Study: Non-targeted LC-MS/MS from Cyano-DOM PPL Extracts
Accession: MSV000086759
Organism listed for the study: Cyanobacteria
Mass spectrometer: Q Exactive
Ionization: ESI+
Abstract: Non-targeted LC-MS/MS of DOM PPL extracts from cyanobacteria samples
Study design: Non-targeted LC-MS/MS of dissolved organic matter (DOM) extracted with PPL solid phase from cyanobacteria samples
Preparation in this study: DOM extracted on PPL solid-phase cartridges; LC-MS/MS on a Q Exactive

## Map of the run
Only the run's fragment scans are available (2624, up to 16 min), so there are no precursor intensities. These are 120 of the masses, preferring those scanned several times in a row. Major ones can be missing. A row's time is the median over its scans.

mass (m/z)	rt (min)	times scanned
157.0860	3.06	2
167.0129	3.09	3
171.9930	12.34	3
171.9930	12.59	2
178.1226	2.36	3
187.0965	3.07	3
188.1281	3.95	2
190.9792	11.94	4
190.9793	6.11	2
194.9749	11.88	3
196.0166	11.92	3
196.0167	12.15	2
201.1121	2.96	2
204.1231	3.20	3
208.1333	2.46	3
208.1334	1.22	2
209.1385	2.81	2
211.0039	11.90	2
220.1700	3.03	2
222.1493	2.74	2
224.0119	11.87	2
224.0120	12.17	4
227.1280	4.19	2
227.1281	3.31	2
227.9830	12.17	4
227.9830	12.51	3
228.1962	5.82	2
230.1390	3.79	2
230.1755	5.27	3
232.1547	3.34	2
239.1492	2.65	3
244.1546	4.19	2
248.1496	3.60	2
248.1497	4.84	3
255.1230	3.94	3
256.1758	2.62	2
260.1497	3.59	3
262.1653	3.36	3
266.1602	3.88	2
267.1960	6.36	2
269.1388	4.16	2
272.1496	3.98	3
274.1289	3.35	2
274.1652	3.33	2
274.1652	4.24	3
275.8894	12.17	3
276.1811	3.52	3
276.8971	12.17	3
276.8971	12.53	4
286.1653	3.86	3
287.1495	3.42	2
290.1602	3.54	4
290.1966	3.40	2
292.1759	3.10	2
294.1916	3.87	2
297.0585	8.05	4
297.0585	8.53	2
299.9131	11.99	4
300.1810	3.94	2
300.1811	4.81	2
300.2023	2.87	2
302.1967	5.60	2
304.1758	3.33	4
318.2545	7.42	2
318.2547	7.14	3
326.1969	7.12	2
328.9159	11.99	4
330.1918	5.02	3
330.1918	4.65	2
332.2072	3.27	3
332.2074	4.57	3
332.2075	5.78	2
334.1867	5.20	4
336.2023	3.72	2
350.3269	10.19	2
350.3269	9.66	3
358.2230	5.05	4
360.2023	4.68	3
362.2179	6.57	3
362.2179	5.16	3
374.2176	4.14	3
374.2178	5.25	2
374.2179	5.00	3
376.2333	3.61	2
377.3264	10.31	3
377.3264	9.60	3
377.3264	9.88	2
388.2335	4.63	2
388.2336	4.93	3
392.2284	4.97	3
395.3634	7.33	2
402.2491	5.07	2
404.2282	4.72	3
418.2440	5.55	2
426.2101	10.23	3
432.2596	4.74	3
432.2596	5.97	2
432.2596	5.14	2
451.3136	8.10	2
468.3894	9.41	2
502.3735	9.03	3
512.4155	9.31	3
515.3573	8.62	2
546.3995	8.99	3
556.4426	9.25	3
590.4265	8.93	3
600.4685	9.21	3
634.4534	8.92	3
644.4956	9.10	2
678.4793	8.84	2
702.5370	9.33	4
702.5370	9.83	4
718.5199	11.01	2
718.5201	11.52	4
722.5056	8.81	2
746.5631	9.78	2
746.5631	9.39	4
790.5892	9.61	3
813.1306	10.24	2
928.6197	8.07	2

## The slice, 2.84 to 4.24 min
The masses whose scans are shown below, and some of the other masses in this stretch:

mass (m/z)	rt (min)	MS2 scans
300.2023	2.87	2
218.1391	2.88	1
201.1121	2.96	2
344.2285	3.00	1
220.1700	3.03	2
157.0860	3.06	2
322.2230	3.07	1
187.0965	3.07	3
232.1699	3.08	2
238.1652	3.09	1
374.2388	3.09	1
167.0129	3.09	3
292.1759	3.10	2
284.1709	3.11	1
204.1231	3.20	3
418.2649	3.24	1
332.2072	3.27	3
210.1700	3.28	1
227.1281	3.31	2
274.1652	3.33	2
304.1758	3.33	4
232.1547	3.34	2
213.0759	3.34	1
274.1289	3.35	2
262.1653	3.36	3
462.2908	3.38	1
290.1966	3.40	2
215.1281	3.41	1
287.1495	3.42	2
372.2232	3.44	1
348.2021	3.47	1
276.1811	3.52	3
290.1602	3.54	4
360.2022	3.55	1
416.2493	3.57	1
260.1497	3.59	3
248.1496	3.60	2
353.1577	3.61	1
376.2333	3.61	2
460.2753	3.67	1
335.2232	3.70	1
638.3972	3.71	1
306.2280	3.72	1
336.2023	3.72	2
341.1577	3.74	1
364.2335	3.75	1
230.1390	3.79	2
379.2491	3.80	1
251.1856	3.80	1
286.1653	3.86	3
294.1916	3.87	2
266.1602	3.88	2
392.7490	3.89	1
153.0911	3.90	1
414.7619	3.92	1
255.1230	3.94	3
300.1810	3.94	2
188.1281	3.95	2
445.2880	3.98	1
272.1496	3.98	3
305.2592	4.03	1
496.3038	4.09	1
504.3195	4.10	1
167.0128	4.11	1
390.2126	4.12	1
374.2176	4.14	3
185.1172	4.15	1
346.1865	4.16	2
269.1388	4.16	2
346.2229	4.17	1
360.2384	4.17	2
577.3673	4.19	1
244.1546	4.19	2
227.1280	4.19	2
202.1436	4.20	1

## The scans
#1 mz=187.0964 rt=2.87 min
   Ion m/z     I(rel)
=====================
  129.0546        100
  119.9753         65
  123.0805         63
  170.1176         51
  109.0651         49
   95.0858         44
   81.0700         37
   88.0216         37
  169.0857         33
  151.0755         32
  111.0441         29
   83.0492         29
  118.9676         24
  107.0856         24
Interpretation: The ion is C9H15O4+. (p = 1.00).
Peaks:
  169.0857 C9H13O3+ loss of H2O
  151.0755 C9H11O2+ loss of 2 H2O
  129.0546 C6H9O3+ loss of C3H6O
  123.0805 C8H11O+ loss of CH2O2 + H2O
  111.0441 C6H7O2+ loss of C3H8O2
  109.0651 C7H9O+ loss of C2H6O3
  107.0856 C8H11+ loss of CH4O4
  95.0858 C7H11+ loss of C2H4O4
  83.0492 C5H7O+
  81.0700 C6H9+

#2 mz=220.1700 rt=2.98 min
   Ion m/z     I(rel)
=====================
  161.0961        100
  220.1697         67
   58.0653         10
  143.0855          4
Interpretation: The ion is C14H22NO+. (p = 1.00).
Peaks:
  220.1697 C14H22NO+ precursor
  161.0961 C11H13O+ loss of C3H9N
  58.0653 C3H8N+

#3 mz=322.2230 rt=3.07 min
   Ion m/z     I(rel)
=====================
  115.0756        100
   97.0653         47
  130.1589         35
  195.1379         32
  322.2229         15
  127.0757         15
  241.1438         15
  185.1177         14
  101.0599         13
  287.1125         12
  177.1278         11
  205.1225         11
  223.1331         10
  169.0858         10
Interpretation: The ion is C15H32NO6+. (p = 0.97).
Peaks:
  322.2229 C15H32NO6+ precursor
  241.1438 C13H21O4+
  223.1331 C13H19O3+
  205.1225 C13H17O2+
  195.1379 C12H19O2+
  177.1278 C12H17O+
  169.0858 C9H13O3+
  127.0757 C7H11O2+
  115.0756 C6H11O2+
  101.0599 C5H9O2+
  97.0653 C6H9O+

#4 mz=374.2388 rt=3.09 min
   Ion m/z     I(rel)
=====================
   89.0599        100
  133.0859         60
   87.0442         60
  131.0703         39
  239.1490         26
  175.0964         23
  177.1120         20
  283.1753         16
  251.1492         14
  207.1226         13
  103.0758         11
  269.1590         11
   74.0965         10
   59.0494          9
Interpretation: Ion C15H36NO9+, likely [M+NH4]+ of C15H32O9; structure open. (p = 0.94). Class: Organooxygen compounds.
Peaks:
  283.1753 C12H27O7+ loss of C3H9NO2
  269.1590 C11H25O7+
  239.1490 C10H23O6+
  177.1120 C8H17O4+
  175.0964 C8H15O4+
  131.0703 C6H11O3+
  103.0758 C5H11O2+
  89.0599 C4H9O2+
  87.0442 C4H7O2+
  59.0494 C3H7O+
Chance of each structure for C15H32O9 [M+NH4]+:
  OCCOCCOCCOCCOCCOCCOCC(O)CO: 16%
  not listed: 84%

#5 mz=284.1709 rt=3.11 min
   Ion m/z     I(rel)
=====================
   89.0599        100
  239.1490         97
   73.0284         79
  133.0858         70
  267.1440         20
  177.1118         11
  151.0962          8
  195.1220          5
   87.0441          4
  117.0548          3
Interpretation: The ion is C11H26NO7+. (p = 0.96). Class: Carboxylic acids and derivatives.
Peaks:
  267.1440 C11H23O7+ loss of NH3
  239.1490 C10H23O6+ loss of CH3NO
  195.1220 C8H19O5+ loss of C3H7NO2
  177.1118 C8H17O4+
  151.0962 C6H15O4+
  89.0599 C4H9O2+
  73.0284 C3H5O2+

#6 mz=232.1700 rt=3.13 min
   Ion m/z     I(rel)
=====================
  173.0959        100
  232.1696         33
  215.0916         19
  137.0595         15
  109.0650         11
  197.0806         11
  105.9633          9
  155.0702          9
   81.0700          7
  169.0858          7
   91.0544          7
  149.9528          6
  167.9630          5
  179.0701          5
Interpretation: The ion is C15H22NO+. (p = 1.00).
Peaks:
  232.1696 C15H22NO+ precursor
  173.0959 C12H13O+ loss of C3H9N
  109.0650 C7H9O+
  91.0544 C7H7+
  81.0700 C6H9+

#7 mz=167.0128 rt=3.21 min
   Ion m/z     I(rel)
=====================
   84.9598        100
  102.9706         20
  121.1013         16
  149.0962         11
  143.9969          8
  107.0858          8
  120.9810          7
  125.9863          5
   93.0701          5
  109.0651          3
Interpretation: Reads as inorganic or metal-containing ion. This scan alone may not settle the call. (p = 0.71)

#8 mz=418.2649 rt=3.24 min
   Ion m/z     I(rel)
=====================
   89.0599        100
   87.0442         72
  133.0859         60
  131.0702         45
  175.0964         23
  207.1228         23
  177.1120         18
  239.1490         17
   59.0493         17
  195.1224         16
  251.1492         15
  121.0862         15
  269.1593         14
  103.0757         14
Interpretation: Ion C17H40NO10+, likely [M+NH4]+ of C17H36O10; structure open. (p = 0.93).
Peaks:
  269.1593 C11H25O7+
  239.1490 C10H23O6+
  207.1228 C9H19O5+
  195.1224 C8H19O5+
  177.1120 C8H17O4+
  175.0964 C8H15O4+
  131.0702 C6H11O3+
  121.0862 C5H13O3+
  103.0757 C5H11O2+
  89.0599 C4H9O2+
  87.0442 C4H7O2+
  59.0493 C3H7O+

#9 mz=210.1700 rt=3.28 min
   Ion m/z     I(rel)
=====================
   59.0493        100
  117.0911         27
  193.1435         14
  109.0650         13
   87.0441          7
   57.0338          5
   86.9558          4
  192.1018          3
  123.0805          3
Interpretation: Ion C9H24NO4+, likely [M+NH4]+ of C9H20O4; structure open. (p = 0.94). Class: Organooxygen compounds.
Peaks:
  193.1435 C9H21O4+ loss of NH3
  117.0911 C6H13O2+
  109.0650 C7H9O+
  87.0441 C4H7O2+
  59.0493 C3H7O+
  57.0338 C3H5O+
Chance of each structure for C9H20O4 [M+NH4]+:
  1-[2-(2-hydroxypropoxy)propoxy]propan-2-ol, CC(O)COCC(C)OCC(C)O: 14%
  3-[3-(3-hydroxypropoxy)propoxy]propan-1-ol, OCCCOCCCOCCCO: 12%
  2-[2-(2-hydroxypropoxy)propoxy]propan-1-ol, CC(O)COC(C)COC(C)CO: 7%
  not listed: 67%

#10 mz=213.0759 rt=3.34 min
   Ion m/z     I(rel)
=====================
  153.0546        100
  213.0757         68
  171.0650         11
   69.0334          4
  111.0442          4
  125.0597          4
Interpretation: Ion C10H13O5+, likely [M+H]+ of C10H12O5; structure open. (p = 0.96).
Peaks:
  213.0757 C10H13O5+ precursor
  171.0650 C8H11O4+ loss of C2H2O
  153.0546 C8H9O3+ loss of C2H4O2
Chance of each structure for C10H12O5 [M+H]+:
  Asperlin, CC(=O)OC1C=CC(=O)OC1C1OC1C: 36%
  (5-oxo-4,10-dioxatricyclo[5.2.1.02,6]decan-8-yl) acetate, CC(=O)OC1CC2OC1C1C(=O)OCC21: 4%
  CC(=O)OC1CC2OC(=O)CC2C1C=O: 3%
  not listed: 57%

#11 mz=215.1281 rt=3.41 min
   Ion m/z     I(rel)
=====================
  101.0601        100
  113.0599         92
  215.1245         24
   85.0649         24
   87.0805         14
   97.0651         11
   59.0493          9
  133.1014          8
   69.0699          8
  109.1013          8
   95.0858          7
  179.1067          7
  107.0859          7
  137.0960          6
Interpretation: The ion is C11H19O4+. (p = 1.00).
Peaks:
  179.1067 C11H15O2+ loss of 2 H2O
  137.0960 C9H13O+ loss of C2H6O3
  113.0599 C6H9O2+
  109.1013 C8H13+
  107.0859 C8H11+
  101.0601 C5H9O2+
  97.0651 C6H9O+
  95.0858 C7H11+
  87.0805 C5H11O+
  85.0649 C5H9O+
  69.0699 C5H9+
  59.0493 C3H7O+

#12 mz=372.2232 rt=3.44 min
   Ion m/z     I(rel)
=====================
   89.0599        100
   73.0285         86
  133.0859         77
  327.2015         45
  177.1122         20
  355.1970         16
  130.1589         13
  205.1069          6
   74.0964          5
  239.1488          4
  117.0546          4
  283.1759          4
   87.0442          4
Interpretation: Ion C15H34NO9+, likely [M+NH4]+ of C15H30O9; structure open. (p = 0.98). Class: Carboxylic acids and derivatives.
Peaks:
  355.1970 C15H31O9+ loss of NH3
  327.2015 C14H31O8+ loss of CH3NO
  177.1122 C8H17O4+
  89.0599 C4H9O2+
  73.0285 C3H5O2+
Chance of each structure for C15H30O9 [M+NH4]+:
  O=COCCOCCOCCOCCOCCOCCOCCO (in silico): 22%
  O=C(O)CCOCCOCCOCCOCCOCCOCCO: 5%
  not listed: 73%

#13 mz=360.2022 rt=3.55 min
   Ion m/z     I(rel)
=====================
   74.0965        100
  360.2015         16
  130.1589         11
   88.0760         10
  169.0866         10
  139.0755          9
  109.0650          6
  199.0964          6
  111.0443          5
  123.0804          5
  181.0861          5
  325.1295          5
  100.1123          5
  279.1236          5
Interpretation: Best ion formula, uncertain: C17H30NO7+. (p = 0.53).
Peaks:
  360.2015 C17H30NO7+ precursor
  279.1236 C15H19O5+
  199.0964 C10H15O4+
  181.0861 C10H13O3+
  169.0866 C9H13O3+
  139.0755 C8H11O2+
  130.1589 C8H20N+
  123.0804 C8H11O+
  111.0443 C6H7O2+
  109.0650 C7H9O+
  100.1123 C6H14N+
  88.0760 C4H10NO+
  74.0965 C4H12N+

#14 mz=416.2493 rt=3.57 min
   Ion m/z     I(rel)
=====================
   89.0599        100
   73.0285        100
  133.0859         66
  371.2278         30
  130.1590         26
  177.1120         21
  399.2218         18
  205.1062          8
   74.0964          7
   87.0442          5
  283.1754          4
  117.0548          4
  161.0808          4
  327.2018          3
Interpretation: The ion is C17H38NO10+. (p = 0.90). Class: Carboxylic acids and derivatives.
Peaks:
  399.2218 C17H35O10+ loss of NH3
  371.2278 C16H35O9+ loss of CH3NO
  205.1062 C9H17O5+
  177.1120 C8H17O4+
  89.0599 C4H9O2+
  87.0442 C4H7O2+
  73.0285 C3H5O2+

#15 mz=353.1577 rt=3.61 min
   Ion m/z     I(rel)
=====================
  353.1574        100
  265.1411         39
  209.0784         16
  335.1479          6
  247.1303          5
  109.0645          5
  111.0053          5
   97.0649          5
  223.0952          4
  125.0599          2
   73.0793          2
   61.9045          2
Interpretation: Ion C16H26NaO7+, likely [M+Na]+ of C16H26O7; structure open. (p = 0.81).
Peaks:
  353.1574 C16H26NaO7+ precursor
  335.1479 C16H24NaO6+ loss of H2O
  265.1411 C13H22NaO4+ loss of C3H4O3
  247.1303 C13H20NaO3+
  209.0784 C9H14NaO4+
  125.0599 C7H9O2+
  111.0053 C3H4NaO3+
  109.0645 C7H9O+
  97.0649 C6H9O+

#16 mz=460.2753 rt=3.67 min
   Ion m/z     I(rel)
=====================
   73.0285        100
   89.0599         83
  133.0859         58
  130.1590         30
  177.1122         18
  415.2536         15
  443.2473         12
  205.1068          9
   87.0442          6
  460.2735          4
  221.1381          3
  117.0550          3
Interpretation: The ion is C19H42NO11+. (p = 0.96). Class: Carboxylic acids and derivatives.
Peaks:
  460.2735 C19H42NO11+ precursor
  443.2473 C19H39O11+ loss of NH3
  415.2536 C18H39O10+ loss of CH3NO
  205.1068 C9H17O5+
  177.1122 C8H17O4+
  89.0599 C4H9O2+
  87.0442 C4H7O2+
  73.0285 C3H5O2+

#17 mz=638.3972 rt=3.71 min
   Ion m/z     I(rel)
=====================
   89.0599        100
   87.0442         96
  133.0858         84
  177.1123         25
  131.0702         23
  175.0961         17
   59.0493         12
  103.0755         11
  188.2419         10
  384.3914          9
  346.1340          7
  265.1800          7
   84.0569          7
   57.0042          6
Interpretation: Ion C27H60NO15+, likely [M+NH4]+ of C27H56O15; structure open. (p = 0.70).
Peaks:
  346.1340 C11H24NO11+
  265.1800 C16H25O3+
  177.1123 C8H17O4+
  175.0961 C8H15O4+
  131.0702 C6H11O3+
  103.0755 C5H11O2+
  89.0599 C4H9O2+
  87.0442 C4H7O2+
  59.0493 C3H7O+

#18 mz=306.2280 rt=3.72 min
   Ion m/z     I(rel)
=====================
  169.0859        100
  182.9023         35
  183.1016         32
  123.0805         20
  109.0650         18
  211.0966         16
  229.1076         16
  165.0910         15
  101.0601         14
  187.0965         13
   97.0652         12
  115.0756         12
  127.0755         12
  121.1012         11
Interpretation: Low-mass fragments fit 97.0652 C6H9O+.

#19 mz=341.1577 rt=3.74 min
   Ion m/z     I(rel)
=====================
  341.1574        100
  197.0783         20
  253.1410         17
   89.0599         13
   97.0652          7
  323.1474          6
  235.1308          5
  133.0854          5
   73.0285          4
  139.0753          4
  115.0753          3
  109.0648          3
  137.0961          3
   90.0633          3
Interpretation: Ion C15H26NaO7+, likely [M+Na]+ of C15H26O7; structure open. (p = 0.78).
Peaks:
  341.1574 C15H26NaO7+ precursor
  323.1474 C15H24NaO6+ loss of H2O
  253.1410 C12H22NaO4+ loss of C3H4O3
  235.1308 C12H20NaO3+
  197.0783 C8H14NaO4+
  139.0753 C8H11O2+
  137.0961 C9H13O+
  115.0753 C6H11O2+
  109.0648 C7H9O+
  97.0652 C6H9O+
  89.0599 C4H9O2+
  73.0285 C3H5O2+

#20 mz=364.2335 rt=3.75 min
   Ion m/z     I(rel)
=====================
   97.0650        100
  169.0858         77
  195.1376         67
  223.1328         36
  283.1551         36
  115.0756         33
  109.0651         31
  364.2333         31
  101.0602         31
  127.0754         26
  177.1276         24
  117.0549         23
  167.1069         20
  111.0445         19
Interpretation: Ion C17H34NO7+, likely [M+NH4]+ of C17H30O7; structure open. (p = 0.85).
Peaks:
  364.2333 C17H34NO7+ precursor
  283.1551 C15H23O5+
  195.1376 C12H19O2+
  177.1276 C12H17O+
  169.0858 C9H13O3+
  167.1069 C10H15O2+
  127.0754 C7H11O2+
  117.0549 C5H9O3+
  115.0756 C6H11O2+
  111.0445 C6H7O2+
  109.0651 C7H9O+
  101.0602 C5H9O2+
  97.0650 C6H9O+

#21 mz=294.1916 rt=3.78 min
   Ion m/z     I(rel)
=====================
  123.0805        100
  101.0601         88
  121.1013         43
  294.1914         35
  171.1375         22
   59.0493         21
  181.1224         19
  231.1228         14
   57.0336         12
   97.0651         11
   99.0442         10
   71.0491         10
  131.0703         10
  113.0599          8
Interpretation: Ion C13H28NO6+, likely [M+NH4]+ of C13H24O6; structure open. (p = 0.77).
Peaks:
  294.1914 C13H28NO6+ precursor
  231.1228 C11H19O5+
  181.1224 C11H17O2+
  171.1375 C10H19O2+
  131.0703 C6H11O3+
  123.0805 C8H11O+
  121.1013 C9H13+
  113.0599 C6H9O2+
  101.0601 C5H9O2+
  99.0442 C5H7O2+
  97.0651 C6H9O+
  71.0491 C4H7O+
  59.0493 C3H7O+
  57.0336 C3H5O+

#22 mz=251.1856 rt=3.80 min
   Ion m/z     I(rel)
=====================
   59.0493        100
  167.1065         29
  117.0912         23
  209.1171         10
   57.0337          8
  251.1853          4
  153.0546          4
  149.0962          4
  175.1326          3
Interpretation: Ion C12H27O5+, likely [M+H]+ of C12H26O5; structure open. (p = 0.99). Class: Organooxygen compounds.
Peaks:
  251.1853 C12H27O5+ precursor
  167.1065 C10H15O2+
  117.0912 C6H13O2+
  59.0493 C3H7O+
  57.0337 C3H5O+
Chance of each structure for C12H26O5 [M+H]+:
  Tetrapropylene glycol, CC(O)COC(C)COC(C)COC(C)CO: 48%
  CC(O)COCC(C)OC(C)COCC(C)O: 7%
  3-[3-[3-(3-hydroxypropoxy)propoxy]propoxy]propan-1-ol, OCCCOCCCOCCCOCCCO: 7%
  1-[2-[2-(2-hydroxypropoxy)propoxy]propoxy]propan-2-ol, CC(O)COCC(C)OCC(C)OCC(C)O: 3%
  not listed: 35%

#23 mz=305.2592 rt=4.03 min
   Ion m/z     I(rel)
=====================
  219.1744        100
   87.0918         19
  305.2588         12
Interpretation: Ion C19H33N2O+, likely [M+H]+ of C19H32N2O; structure open. (p = 0.94). Class: Benzene and substituted derivatives.
Peaks:
  305.2588 C19H33N2O+ precursor
  219.1744 C15H23O+ loss of C4H10N2
  87.0918 C4H11N2+
Chance of each structure for C19H32N2O [M+H]+:
  2,6-ditert-butyl-4-(piperazin-1-ylmethyl)phenol, CC(C)(C)c1cc(CN2CCNCC2)cc(C(C)(C)C)c1O: 34%
  not listed: 66%

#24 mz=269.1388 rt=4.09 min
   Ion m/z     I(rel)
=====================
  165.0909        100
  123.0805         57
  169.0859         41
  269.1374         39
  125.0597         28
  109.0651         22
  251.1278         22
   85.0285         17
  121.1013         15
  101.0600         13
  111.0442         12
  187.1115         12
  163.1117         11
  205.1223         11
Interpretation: The ion is C14H21O5+. This scan alone may not settle the call. (p = 0.97).
Peaks:
  269.1374 C14H21O5+ precursor
  251.1278 C14H19O4+ loss of H2O
  205.1223 C13H17O2+ loss of CH2O2 + H2O
  187.1115 C13H15O+
  169.0859 C9H13O3+
  165.0909 C10H13O2+
  163.1117 C11H15O+
  125.0597 C7H9O2+
  123.0805 C8H11O+
  121.1013 C9H13+
  111.0442 C6H7O2+
  109.0651 C7H9O+
  101.0600 C5H9O2+
  85.0285 C4H5O2+

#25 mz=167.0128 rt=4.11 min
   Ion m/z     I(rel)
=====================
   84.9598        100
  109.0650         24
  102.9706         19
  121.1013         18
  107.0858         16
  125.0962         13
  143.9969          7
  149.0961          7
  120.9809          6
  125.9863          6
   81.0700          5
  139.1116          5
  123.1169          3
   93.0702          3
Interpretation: Likely calcium adduct ion: CaC5H7N2O2+. (p = 0.54)

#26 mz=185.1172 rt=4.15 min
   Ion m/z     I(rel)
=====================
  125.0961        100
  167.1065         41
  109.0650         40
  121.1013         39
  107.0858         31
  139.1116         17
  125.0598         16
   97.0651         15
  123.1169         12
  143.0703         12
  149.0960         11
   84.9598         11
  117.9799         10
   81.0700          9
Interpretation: The ion is C10H17O3+. (p = 1.00).
Peaks:
  167.1065 C10H15O2+ loss of H2O
  149.0960 C10H13O+ loss of 2 H2O
  143.0703 C7H11O3+ loss of C3H6
  139.1116 C9H15O+ loss of CH2O2
  125.0961 C8H13O+ loss of C2H4O2
  125.0598 C7H9O2+ loss of C3H8O
  123.1169 C9H15+ loss of CH2O3
  121.1013 C9H13+ loss of CH2O2 + H2O
  109.0650 C7H9O+ loss of C3H8O2
  107.0858 C8H11+ loss of C2H6O3
  97.0651 C6H9O+ loss of C4H8O2
  81.0700 C6H9+

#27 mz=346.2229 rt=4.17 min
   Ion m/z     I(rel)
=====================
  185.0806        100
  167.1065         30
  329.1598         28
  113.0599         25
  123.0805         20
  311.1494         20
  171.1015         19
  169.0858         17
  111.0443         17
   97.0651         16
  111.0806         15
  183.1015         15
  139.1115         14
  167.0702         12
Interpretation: Ion C17H32NO6+, likely [M+NH4]+ of C17H28O6; structure open. (p = 0.72).
Peaks:
  185.0806 C9H13O4+
  183.1015 C10H15O3+
  171.1015 C9H15O3+
  169.0858 C9H13O3+
  167.1065 C10H15O2+
  167.0702 C9H11O3+
  139.1115 C9H15O+
  123.0805 C8H11O+
  113.0599 C6H9O2+
  111.0806 C7H11O+
  111.0443 C6H7O2+
  97.0651 C6H9O+

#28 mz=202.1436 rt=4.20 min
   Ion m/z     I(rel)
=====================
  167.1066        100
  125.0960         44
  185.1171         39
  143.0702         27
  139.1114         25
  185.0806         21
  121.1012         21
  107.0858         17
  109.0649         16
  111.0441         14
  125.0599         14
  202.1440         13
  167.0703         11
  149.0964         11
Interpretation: Ion C10H20NO3+, likely [M+NH4]+ of C10H16O3; structure open. (p = 0.92).
Peaks:
  202.1440 C10H20NO3+ precursor
  185.1171 C10H17O3+ loss of NH3
  167.1066 C10H15O2+ loss of H2O + NH3
  149.0964 C10H13O+ loss of 2 H2O + NH3
  143.0702 C7H11O3+ loss of C3H9N
  139.1114 C9H15O+ loss of CH5NO2
  125.0960 C8H13O+ loss of C2H7NO2
  125.0599 C7H9O2+
  121.1012 C9H13+
  111.0441 C6H7O2+
  109.0649 C7H9O+
  107.0858 C8H11+

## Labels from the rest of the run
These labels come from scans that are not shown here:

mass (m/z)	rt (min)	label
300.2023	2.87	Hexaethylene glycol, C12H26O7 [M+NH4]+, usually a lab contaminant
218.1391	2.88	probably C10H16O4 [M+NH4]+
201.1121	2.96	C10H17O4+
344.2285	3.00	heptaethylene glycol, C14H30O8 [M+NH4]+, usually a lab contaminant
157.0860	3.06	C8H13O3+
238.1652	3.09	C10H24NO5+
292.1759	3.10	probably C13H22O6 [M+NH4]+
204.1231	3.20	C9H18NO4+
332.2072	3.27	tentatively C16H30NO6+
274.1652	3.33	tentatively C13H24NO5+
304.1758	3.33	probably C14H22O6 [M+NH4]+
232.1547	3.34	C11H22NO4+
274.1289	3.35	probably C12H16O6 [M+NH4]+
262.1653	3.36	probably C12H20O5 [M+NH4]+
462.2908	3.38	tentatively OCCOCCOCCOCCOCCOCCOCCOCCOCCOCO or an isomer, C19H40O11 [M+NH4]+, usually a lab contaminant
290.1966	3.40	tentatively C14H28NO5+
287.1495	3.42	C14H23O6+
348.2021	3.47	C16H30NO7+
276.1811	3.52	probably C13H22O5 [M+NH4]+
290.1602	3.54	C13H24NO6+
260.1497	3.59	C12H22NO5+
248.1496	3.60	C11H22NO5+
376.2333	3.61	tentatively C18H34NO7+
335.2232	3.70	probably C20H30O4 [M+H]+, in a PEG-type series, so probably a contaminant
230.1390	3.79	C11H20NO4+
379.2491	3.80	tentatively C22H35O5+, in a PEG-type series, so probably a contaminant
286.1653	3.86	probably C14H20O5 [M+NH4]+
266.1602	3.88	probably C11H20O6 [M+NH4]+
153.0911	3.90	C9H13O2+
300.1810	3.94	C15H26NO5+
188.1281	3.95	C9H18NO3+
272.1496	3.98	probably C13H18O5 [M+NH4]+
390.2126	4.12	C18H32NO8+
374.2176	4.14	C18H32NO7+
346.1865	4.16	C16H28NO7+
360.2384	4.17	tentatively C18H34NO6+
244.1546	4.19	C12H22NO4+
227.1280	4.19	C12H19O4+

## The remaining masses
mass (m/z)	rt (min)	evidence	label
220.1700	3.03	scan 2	C14H22NO+
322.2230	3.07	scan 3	C15H32NO6+
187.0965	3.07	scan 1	C9H15O4+
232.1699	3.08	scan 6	C15H22NO+
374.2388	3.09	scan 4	probably C15H32O9 [M+NH4]+
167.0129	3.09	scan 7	probably an inorganic or metal-containing ion
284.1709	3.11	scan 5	C11H26NO7+, in a PEG-type series, so probably a contaminant
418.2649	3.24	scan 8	probably C17H36O10 [M+NH4]+
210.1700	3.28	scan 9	probably C9H20O4 [M+NH4]+
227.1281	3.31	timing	probably [M+H-H2O]+ of the molecule that gives 262.1653 (C12H20O5)
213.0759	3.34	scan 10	probably C10H12O5 [M+H]+
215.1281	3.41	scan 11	C11H19O4+
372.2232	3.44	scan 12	probably C15H30O9 [M+NH4]+, in a PEG-type series, so probably a contaminant
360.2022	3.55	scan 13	tentatively C17H30NO7+
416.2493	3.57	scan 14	C17H38NO10+, in a PEG-type series, so probably a contaminant
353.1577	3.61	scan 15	probably C16H26O7 [M+Na]+
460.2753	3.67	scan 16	C19H42NO11+, in a PEG-type series, so probably a contaminant
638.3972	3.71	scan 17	probably C27H56O15 [M+NH4]+
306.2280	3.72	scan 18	unlabelled
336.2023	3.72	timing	probably [M+NH4]+ of the molecule that gives 341.1577 (C15H26O7)
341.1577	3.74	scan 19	probably C15H26O7 [M+Na]+
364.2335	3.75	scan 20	probably C17H30O7 [M+NH4]+
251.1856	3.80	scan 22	probably C12H26O5 [M+H]+
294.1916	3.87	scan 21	probably C13H24O6 [M+NH4]+
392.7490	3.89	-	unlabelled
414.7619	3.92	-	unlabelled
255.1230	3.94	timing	probably [M+H]+ of the molecule that gives 272.1496 (C13H18O5)
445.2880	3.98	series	likely an ethoxylated polymer, in a series 44.026 Da apart in neutral mass
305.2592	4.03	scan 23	probably C19H32N2O [M+H]+
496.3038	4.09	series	likely an ethoxylated polymer, in a series 44.026 Da apart in neutral mass
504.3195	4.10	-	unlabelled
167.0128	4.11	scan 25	probably a calcium adduct ion
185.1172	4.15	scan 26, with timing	probably [M+H]+ of the molecule that gives 202.1436 (C10H16O3)
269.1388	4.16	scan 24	probably C14H21O5+
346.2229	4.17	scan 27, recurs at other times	probably C17H28O6 [M+NH4]+ (perhaps background, or a peak's tail)
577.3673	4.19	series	likely an ethoxylated polymer, in a series 44.026 Da apart in neutral mass
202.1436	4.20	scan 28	probably C10H16O3 [M+NH4]+

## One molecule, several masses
- At 3.36 min, 2 masses probably come from one molecule, C12H20O5: 262.1653 [M+NH4]+ and 227.1281 [M+H-H2O]+.
- At 3.74 min, 2 masses probably come from one molecule, C15H26O7: 341.1577 [M+Na]+ and 336.2023 [M+NH4]+.
- At 3.98 min, 2 masses probably come from one molecule, C13H18O5: 272.1496 [M+NH4]+ and 255.1230 [M+H]+.
- At 4.20 min, 2 masses probably come from one molecule, C10H16O3: 202.1436 [M+NH4]+ and 185.1172 [M+H]+.